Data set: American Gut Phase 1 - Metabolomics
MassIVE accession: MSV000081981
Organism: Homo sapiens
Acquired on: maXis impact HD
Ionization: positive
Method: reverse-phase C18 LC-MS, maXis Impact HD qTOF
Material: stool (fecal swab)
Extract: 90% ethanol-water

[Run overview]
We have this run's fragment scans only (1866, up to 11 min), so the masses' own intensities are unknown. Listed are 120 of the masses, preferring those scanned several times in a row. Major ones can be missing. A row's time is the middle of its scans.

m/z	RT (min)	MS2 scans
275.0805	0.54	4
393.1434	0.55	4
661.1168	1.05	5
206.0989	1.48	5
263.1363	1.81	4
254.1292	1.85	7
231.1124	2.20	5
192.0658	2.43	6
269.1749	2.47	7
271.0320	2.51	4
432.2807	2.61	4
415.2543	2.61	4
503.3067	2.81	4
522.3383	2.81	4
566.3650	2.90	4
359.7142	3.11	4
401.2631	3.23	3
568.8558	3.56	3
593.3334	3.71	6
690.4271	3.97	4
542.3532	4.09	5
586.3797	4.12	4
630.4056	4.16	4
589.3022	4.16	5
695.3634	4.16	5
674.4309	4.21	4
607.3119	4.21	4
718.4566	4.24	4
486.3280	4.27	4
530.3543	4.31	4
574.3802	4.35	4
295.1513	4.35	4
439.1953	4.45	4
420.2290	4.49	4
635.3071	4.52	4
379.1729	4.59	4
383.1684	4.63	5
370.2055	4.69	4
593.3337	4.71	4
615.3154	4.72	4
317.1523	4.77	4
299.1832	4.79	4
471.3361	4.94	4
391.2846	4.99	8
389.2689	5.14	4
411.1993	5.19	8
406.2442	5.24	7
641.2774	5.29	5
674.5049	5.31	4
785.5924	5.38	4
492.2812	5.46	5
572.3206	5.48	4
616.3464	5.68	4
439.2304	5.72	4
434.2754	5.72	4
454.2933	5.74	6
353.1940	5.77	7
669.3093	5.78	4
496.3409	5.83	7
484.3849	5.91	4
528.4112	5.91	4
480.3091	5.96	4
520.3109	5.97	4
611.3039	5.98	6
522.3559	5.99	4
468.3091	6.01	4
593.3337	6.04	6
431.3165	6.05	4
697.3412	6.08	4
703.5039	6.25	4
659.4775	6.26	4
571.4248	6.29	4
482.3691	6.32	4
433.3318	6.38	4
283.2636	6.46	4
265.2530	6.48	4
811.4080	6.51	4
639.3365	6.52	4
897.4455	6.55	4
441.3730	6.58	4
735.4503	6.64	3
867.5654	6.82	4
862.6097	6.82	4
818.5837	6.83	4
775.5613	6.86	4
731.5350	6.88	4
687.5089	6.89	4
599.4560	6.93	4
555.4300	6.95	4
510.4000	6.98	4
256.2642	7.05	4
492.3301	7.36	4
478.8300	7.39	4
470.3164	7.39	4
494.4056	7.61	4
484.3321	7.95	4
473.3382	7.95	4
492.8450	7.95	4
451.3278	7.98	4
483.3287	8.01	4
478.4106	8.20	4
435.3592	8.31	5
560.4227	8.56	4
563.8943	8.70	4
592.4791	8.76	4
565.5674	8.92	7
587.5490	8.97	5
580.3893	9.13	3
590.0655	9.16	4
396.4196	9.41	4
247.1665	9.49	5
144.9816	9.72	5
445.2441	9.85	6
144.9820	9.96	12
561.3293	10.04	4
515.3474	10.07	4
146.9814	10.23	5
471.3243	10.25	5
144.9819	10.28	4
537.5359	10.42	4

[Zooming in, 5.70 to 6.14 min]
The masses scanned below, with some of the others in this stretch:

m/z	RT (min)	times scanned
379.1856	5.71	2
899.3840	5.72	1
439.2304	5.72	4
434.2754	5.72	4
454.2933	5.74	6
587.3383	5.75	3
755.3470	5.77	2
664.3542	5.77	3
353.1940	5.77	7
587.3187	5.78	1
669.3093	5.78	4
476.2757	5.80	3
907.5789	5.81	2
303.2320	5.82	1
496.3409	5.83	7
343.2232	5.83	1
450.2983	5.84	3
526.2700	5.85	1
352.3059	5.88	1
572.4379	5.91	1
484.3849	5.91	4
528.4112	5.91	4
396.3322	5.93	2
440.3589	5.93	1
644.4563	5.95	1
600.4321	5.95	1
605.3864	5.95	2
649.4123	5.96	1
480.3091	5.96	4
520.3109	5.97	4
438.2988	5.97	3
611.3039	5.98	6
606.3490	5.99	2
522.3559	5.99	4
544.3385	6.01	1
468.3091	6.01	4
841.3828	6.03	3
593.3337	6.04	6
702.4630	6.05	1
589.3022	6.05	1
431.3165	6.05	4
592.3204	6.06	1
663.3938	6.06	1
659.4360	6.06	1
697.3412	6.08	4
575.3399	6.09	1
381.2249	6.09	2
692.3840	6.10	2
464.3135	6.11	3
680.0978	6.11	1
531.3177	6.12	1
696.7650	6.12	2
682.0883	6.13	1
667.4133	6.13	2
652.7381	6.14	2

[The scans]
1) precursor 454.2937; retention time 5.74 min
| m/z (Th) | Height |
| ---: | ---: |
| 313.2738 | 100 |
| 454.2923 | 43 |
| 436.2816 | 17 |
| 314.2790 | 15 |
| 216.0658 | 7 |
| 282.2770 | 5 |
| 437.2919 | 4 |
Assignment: Lipid LPE 16:0 (C21H44NO7P, [M+H]+), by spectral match. Branching and the place of the chain on the backbone are not determined. Belongs to lysophosphatidylethanolamine.
Assigned peaks: 282.2770 = C18H36NO+ | 313.2738 = C19H37O3+ | 436.2816 = C21H43NO6P+ loss of H2O | 454.2923 = precursor

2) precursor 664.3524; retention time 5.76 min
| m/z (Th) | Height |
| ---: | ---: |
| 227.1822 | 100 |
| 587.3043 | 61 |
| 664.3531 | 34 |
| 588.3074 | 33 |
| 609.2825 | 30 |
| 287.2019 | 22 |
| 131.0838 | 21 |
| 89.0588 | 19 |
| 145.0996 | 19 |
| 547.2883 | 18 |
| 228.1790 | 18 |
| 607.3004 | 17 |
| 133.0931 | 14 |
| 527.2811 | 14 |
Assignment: Tentative composition C31H54NO14+. Another ion of the same compound would help confirm this.

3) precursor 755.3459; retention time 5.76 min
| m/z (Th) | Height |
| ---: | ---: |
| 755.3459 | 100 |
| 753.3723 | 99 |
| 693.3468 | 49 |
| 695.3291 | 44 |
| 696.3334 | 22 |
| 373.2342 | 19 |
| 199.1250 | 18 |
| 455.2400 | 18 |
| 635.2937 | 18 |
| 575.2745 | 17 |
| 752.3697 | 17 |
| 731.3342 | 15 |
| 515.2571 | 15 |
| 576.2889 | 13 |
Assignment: Tentative composition C35H56NaO16+. Another ion of the same compound would help confirm this.

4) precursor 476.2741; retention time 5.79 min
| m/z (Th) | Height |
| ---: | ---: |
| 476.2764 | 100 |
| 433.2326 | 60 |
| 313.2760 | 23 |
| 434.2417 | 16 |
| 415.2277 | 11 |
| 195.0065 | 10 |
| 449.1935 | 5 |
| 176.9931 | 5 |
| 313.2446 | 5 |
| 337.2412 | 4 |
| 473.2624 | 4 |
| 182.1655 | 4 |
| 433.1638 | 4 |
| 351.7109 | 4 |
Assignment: Appears at about the same time as scan 1, and the two masses fit one molecule, C21H44NO7P, as [M+H]+ there and [M+Na]+ here. Probably LPE 16:0, C21H44NO7P, as [M+Na]+. (p = 0.74).
Assigned peaks: 176.9931 = C3H7NaO5P+ | 433.2326 = C19H39NaO7P+ loss of C2H5N | 476.2764 = precursor

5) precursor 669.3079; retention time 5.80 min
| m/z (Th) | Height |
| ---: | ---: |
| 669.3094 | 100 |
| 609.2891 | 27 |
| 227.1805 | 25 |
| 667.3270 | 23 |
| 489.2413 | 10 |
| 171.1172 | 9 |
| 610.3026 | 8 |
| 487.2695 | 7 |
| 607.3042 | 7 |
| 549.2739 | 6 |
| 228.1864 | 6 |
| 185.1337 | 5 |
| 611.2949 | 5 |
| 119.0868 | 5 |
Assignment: Tentative composition C31H50NaO14+. This scan alone may not settle the call.

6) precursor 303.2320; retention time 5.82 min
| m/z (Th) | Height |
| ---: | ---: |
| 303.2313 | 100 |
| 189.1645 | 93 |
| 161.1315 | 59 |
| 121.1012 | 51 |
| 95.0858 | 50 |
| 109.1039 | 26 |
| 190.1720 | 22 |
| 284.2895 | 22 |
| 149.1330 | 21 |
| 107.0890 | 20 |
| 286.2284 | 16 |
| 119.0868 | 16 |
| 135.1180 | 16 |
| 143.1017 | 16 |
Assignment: Ion formula C20H31O2+; adduct and structure open.

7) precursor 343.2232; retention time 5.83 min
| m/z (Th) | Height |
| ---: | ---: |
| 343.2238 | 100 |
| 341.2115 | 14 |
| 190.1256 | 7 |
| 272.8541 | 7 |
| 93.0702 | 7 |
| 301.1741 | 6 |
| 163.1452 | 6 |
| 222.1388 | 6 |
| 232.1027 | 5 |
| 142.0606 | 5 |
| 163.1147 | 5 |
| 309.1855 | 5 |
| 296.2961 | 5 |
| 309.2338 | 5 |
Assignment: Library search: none. No confident formula. Precursor loses H2S to 309.2338. Small ions: 142.0606 C5H8N3O2+, 93.0702 C7H9+.

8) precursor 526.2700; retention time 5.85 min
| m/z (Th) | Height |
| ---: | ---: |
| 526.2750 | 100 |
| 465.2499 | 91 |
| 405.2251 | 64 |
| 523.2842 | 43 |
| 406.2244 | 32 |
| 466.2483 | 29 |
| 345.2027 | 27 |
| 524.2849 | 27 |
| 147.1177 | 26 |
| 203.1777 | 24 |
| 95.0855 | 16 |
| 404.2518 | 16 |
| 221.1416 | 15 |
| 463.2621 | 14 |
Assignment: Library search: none. No confident formula. Precursor loses C2H4O2 to 466.2483. Small ions: 95.0855 C7H11+.

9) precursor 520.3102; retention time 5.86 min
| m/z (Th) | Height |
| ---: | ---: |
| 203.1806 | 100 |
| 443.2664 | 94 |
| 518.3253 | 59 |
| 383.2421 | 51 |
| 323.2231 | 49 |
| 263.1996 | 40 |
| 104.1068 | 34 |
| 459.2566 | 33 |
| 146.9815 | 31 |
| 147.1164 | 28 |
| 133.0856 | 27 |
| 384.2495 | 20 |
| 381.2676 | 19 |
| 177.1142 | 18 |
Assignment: Ion formula C25H46NO10+; adduct and structure open. This scan alone may not settle the call.

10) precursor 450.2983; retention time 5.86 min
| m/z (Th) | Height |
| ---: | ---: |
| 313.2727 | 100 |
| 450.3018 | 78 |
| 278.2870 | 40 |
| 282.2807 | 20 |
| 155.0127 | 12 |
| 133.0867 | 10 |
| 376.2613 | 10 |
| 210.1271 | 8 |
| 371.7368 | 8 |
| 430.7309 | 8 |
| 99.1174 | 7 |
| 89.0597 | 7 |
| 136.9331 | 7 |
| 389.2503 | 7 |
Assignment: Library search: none. No confident formula. Small ions: 99.1174 C7H15+, 89.0597 C4H9O2+.

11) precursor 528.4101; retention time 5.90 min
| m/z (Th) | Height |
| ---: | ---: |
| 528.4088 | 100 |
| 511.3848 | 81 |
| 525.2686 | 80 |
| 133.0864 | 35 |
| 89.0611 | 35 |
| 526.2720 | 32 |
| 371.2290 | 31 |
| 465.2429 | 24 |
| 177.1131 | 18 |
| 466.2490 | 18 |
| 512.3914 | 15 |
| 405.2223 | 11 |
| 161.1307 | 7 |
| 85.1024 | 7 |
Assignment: Tentative composition C26H58NO9+. This scan alone may not settle the call.

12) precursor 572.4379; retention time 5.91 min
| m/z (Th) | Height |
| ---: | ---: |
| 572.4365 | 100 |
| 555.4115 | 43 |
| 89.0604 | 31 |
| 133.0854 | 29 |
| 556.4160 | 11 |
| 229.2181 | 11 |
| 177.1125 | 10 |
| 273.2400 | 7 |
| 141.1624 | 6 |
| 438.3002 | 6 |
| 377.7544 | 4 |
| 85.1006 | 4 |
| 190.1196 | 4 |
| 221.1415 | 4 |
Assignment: Likely formula C28H58O10 ([M+NH4]+, ion C28H62NO10+). (p = 0.74).
Assigned peaks: 85.1006 = C6H13+ | 89.0604 = C4H9O2+ | 177.1125 = C8H17O4+ | 555.4115 = C28H59O10+ loss of NH3 | 572.4365 = precursor
Structure candidates for C28H58O10 [M+NH4]+, most likely first: CCCCCCCCCCOCCOCCOCCOCCOCCOCCOCCOCCOCCO 0.22 | other 0.78

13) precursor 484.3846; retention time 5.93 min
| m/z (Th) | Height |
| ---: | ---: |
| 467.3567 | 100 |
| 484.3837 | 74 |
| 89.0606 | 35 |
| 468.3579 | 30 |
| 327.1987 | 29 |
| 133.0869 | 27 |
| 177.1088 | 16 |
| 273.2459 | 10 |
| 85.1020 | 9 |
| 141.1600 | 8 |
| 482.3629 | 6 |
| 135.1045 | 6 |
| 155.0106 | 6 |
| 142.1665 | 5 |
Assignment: Tentative composition C24H54NO8+. This scan alone may not settle the call. (p = 0.73).
Assigned peaks: 327.1987 = C14H31O8+ | 467.3567 = C24H51O8+ loss of NH3 | 484.3837 = precursor
Structure candidates for C24H50O8 [M+NH4]+, most likely first: CCCCCCCCCCOCCOCCOCCOCCOCCOCCOCCO 0.27 | CCCCCCCCCCC(O)COCCOCCOCCOCCOCCOCCO 0.04 | other 0.69

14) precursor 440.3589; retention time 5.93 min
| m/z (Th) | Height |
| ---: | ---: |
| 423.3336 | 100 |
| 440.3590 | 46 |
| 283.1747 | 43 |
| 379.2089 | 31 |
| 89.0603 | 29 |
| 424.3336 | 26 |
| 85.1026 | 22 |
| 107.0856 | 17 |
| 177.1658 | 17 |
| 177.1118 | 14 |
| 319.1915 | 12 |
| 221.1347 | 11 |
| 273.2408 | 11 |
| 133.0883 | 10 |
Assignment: Tentative composition C22H50NO7+. This scan alone may not settle the call.

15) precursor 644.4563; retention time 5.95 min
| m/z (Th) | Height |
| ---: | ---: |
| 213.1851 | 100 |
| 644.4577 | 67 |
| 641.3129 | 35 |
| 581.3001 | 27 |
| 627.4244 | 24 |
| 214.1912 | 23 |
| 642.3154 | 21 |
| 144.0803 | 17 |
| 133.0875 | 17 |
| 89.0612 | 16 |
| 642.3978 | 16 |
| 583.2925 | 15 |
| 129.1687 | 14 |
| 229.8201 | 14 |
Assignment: Ion formula C31H66NO12+; adduct and structure open. This scan alone may not settle the call.

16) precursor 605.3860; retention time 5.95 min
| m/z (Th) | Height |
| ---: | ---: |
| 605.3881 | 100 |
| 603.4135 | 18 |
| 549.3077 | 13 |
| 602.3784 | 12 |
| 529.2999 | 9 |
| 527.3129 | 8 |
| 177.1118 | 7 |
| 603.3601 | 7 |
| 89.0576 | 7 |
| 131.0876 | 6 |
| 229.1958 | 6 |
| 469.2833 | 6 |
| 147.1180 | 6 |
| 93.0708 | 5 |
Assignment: Ion formula C29H58NaO11+; adduct and structure open. Another ion of the same compound would help confirm this.

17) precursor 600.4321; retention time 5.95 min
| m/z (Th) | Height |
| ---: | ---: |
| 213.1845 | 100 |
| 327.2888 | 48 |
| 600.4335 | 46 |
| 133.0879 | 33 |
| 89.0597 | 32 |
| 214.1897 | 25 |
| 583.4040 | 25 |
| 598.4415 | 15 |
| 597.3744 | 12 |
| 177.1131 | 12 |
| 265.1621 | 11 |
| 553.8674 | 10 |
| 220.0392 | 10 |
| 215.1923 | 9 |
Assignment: Ion formula C29H62NO11+; adduct and structure open. This scan alone may not settle the call. (p = 0.95).
Assigned peaks: 89.0597 = C4H9O2+ | 213.1845 = C13H25O2+ | 327.2888 = C20H39O3+ | 583.4040 = C29H59O11+ loss of NH3 | 600.4335 = precursor

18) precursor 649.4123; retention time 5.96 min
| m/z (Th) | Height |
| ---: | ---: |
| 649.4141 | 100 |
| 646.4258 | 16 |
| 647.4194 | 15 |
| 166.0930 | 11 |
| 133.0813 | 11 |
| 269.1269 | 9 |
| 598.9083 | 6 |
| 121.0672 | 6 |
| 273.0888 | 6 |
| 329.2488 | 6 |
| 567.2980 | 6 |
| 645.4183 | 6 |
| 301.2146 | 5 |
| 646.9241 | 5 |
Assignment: Tentative composition C31H62NaO12+. Another ion of the same compound would help confirm this.

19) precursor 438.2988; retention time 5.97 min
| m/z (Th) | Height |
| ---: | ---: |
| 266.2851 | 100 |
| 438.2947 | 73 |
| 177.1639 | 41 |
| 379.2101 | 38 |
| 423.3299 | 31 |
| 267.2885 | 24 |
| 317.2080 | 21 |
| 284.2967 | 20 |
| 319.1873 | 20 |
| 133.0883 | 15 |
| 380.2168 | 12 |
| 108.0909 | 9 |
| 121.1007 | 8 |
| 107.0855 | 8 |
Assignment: Probably LPE O-16:1, C21H44NO6P, as [M+H]+. (p = 0.80).
Assigned peaks: 107.0855 = C8H11+ | 121.1007 = C9H13+ | 177.1639 = C13H21+ | 266.2851 = C18H36N+ | 380.2168 = C17H35NO6P+ loss of C4H10 | 438.2947 = precursor

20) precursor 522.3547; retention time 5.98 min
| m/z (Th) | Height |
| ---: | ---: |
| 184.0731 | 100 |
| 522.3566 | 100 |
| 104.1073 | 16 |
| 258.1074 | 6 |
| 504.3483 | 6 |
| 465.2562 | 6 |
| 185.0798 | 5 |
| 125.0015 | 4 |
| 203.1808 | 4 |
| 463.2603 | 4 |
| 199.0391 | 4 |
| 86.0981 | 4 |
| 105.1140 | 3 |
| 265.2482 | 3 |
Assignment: [M+H]+ of LPC 18:1, C26H52NO7P (rule-based lipid annotation).
Assigned peaks: 104.1073 = C5H14NO+ | 184.0731 = C5H15NO4P+ | 185.0798 = C9H13O4+ | 522.3566 = precursor

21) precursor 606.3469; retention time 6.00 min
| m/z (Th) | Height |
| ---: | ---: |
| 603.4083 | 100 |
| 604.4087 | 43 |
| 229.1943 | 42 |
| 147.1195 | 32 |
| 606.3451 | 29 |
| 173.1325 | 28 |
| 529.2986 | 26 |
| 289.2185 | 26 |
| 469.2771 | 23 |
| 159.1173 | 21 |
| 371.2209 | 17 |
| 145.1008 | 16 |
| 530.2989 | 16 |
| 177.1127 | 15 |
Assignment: Tentative composition C29H52NO12+. This scan alone may not settle the call.

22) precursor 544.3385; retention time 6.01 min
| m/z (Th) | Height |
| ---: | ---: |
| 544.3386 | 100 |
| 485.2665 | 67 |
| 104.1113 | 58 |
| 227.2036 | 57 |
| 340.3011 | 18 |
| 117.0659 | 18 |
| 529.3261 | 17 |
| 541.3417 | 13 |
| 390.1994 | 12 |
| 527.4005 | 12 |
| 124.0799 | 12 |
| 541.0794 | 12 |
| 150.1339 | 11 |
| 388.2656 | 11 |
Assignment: Appears at about the same time as scan 20, and together they fit one molecule, C26H52NO7P, as [M+H]+ there and [M+Na]+ here. That would make the ion C26H52NNaO7P+.

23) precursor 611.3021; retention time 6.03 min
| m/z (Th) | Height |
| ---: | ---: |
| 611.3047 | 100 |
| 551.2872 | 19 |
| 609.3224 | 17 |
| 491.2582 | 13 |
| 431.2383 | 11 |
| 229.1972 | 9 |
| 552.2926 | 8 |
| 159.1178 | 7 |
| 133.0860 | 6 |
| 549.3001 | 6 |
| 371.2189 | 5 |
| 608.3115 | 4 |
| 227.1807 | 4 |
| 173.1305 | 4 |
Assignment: Tentative composition C29H48NaO12+. This scan alone may not settle the call.

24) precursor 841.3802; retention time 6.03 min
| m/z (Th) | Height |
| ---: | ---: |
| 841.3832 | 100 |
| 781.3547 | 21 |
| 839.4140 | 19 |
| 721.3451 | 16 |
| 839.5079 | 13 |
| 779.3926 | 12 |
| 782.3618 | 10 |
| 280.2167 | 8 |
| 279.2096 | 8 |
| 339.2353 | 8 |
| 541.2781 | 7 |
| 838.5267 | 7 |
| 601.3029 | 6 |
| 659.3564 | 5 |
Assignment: Tentative composition C39H62NaO18+. Another ion of the same compound would help confirm this.

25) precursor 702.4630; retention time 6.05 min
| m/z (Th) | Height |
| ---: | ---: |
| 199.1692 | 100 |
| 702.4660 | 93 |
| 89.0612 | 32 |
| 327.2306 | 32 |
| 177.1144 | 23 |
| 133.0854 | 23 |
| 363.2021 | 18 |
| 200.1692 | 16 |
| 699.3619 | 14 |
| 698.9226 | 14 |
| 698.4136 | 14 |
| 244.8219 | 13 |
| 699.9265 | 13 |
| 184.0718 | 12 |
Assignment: Tentative composition C33H68NO14+. (p = 0.55).
Assigned peaks: 177.1144 = C11H15NO+• | 199.1692 = C12H23O2+ | 327.2306 = C22H31O2+ | 363.2021 = C17H31O8+ | 702.4660 = precursor

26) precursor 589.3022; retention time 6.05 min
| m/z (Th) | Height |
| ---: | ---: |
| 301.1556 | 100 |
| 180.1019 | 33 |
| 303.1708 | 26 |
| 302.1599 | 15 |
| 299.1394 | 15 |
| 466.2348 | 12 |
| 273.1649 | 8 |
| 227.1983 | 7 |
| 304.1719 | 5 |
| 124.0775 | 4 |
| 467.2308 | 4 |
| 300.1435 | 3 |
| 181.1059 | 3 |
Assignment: Likely formula C33H40N4O6 ([M+H]+, ion C33H41N4O6+). (p = 0.94). Class: Tetrapyrroles and derivatives.
Assigned peaks: 180.1019 = C10H14NO2+ | 273.1649 = C21H21+ | 299.1394 = C17H19N2O3+ | 301.1556 = C17H21N2O3+ | 303.1708 = C17H23N2O3+

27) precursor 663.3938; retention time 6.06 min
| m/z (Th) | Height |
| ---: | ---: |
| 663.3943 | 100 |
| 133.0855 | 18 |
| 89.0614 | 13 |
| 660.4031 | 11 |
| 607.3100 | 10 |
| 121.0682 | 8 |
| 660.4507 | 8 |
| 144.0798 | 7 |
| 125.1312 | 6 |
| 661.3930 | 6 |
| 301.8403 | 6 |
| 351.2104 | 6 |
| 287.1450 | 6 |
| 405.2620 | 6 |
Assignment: Tentative composition C33H59O13+. This scan alone may not settle the call.

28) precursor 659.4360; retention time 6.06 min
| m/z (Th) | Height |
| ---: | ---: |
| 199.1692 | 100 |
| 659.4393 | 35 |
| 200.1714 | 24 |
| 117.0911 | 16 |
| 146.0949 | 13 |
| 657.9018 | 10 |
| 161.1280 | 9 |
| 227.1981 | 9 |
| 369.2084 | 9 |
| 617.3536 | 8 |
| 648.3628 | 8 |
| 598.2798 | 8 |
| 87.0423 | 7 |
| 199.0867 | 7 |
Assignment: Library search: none. No confident formula. Small ions: 117.0911 C6H13O2+.

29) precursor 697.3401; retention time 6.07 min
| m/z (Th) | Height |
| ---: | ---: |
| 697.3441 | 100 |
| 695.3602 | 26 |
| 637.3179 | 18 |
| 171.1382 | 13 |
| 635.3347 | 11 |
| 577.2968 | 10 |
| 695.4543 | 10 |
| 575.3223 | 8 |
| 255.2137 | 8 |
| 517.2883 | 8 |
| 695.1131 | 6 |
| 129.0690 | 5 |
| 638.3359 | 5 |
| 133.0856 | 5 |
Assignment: Tentative composition C33H54NaO14+. This scan alone may not settle the call.

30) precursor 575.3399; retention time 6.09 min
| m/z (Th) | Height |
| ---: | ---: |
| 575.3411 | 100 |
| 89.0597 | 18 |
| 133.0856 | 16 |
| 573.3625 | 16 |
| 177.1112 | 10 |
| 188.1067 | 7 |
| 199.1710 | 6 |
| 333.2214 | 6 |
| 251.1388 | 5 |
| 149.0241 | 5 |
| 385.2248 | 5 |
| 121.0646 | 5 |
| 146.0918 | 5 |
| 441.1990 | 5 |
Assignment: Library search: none. No confident formula. Small ions: 146.0918 C5H12N3O2+, 89.0597 C4H9O2+.

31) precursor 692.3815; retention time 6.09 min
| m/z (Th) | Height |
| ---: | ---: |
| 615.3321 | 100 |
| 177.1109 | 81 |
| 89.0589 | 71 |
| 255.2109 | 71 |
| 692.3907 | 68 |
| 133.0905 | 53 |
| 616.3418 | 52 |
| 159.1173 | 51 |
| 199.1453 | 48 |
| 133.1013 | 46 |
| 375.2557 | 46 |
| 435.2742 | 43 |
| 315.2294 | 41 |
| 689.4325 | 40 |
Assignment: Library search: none. No confident formula. Small ions: 159.1173 C12H15+, 89.0589 C4H9O2+.

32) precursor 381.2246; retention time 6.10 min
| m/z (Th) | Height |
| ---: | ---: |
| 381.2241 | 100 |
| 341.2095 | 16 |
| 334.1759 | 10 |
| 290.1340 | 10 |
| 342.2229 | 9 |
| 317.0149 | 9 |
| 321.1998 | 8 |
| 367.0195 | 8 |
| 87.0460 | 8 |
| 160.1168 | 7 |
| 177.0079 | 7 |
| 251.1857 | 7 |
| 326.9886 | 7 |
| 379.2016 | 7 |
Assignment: Tentative composition C19H34NaO6+. This scan alone may not settle the call.

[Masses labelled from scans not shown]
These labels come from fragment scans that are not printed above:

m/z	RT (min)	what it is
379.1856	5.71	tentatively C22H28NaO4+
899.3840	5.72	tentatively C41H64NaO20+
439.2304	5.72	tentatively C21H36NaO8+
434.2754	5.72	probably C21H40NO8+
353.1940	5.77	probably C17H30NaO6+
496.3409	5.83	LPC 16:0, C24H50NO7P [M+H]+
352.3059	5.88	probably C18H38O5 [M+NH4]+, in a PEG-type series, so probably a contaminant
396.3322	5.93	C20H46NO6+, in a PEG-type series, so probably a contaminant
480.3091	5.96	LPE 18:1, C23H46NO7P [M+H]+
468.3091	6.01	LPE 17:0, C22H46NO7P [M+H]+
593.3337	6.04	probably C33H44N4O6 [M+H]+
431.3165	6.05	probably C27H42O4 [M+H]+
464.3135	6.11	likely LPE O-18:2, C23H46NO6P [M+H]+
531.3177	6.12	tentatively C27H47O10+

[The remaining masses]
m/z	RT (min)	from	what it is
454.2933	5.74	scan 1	putatively LPE 16:0, C21H44NO7P [M+H]+
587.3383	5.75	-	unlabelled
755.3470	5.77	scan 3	tentatively C35H56NaO16+
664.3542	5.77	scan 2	tentatively C31H54NO14+
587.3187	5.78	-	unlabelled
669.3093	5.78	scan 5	tentatively C31H50NaO14+
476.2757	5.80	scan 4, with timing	probably [M+Na]+ of the molecule that gives 454.2933 (putatively LPE 16:0)
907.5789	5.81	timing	probably [2M+H]+ of the molecule that gives 454.2933 (putatively LPE 16:0)
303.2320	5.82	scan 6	probably C20H31O2+
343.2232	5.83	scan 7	unlabelled
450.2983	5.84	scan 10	unlabelled
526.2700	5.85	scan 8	unlabelled
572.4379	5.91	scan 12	probably C28H58O10 [M+NH4]+, in a PEG-type series, so probably a contaminant
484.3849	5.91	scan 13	tentatively C24H54NO8+, in a PEG-type series, so probably a contaminant
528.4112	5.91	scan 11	tentatively C26H58NO9+, in a PEG-type series, so probably a contaminant
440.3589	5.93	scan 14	tentatively C22H50NO7+, in a PEG-type series, so probably a contaminant
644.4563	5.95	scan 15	probably C31H66NO12+
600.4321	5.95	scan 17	probably C29H62NO11+
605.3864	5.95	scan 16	probably C29H58NaO11+
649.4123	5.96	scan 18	tentatively C31H62NaO12+
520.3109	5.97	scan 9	probably C25H46NO10+
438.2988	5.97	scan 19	likely LPE O-16:1, C21H44NO6P [M+H]+
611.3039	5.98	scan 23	tentatively C29H48NaO12+
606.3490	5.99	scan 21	tentatively C29H52NO12+
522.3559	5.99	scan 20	LPC 18:1, C26H52NO7P [M+H]+
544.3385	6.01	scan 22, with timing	probably [M+Na]+ of the molecule that gives 522.3559 (LPC 18:1)
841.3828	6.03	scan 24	tentatively C39H62NaO18+
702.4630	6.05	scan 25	tentatively C33H68NO14+
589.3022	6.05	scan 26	probably C33H40N4O6 [M+H]+
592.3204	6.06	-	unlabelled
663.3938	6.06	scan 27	tentatively C33H59O13+
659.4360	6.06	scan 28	unlabelled
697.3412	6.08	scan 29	tentatively C33H54NaO14+
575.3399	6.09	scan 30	unlabelled
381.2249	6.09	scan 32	tentatively C19H34NaO6+
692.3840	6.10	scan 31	unlabelled
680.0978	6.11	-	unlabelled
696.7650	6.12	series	probably an ethoxylated polymer, in a series 44.026 Da apart in neutral mass
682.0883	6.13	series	probably an ethoxylated polymer, in a series 44.026 Da apart in neutral mass
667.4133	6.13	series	probably an ethoxylated polymer, in a series 44.026 Da apart in neutral mass
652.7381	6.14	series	probably an ethoxylated polymer, in a series 44.026 Da apart in neutral mass

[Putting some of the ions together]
- At 5.74 min, 3 masses probably come from one molecule, putatively LPE 16:0 (C21H44NO7P): 454.2933 [M+H]+, 476.2757 [M+Na]+ and 907.5789 [2M+H]+.
- At 5.99 min, 2 masses probably come from one molecule, LPC 18:1 (C26H52NO7P): 522.3559 [M+H]+ and 544.3385 [M+Na]+.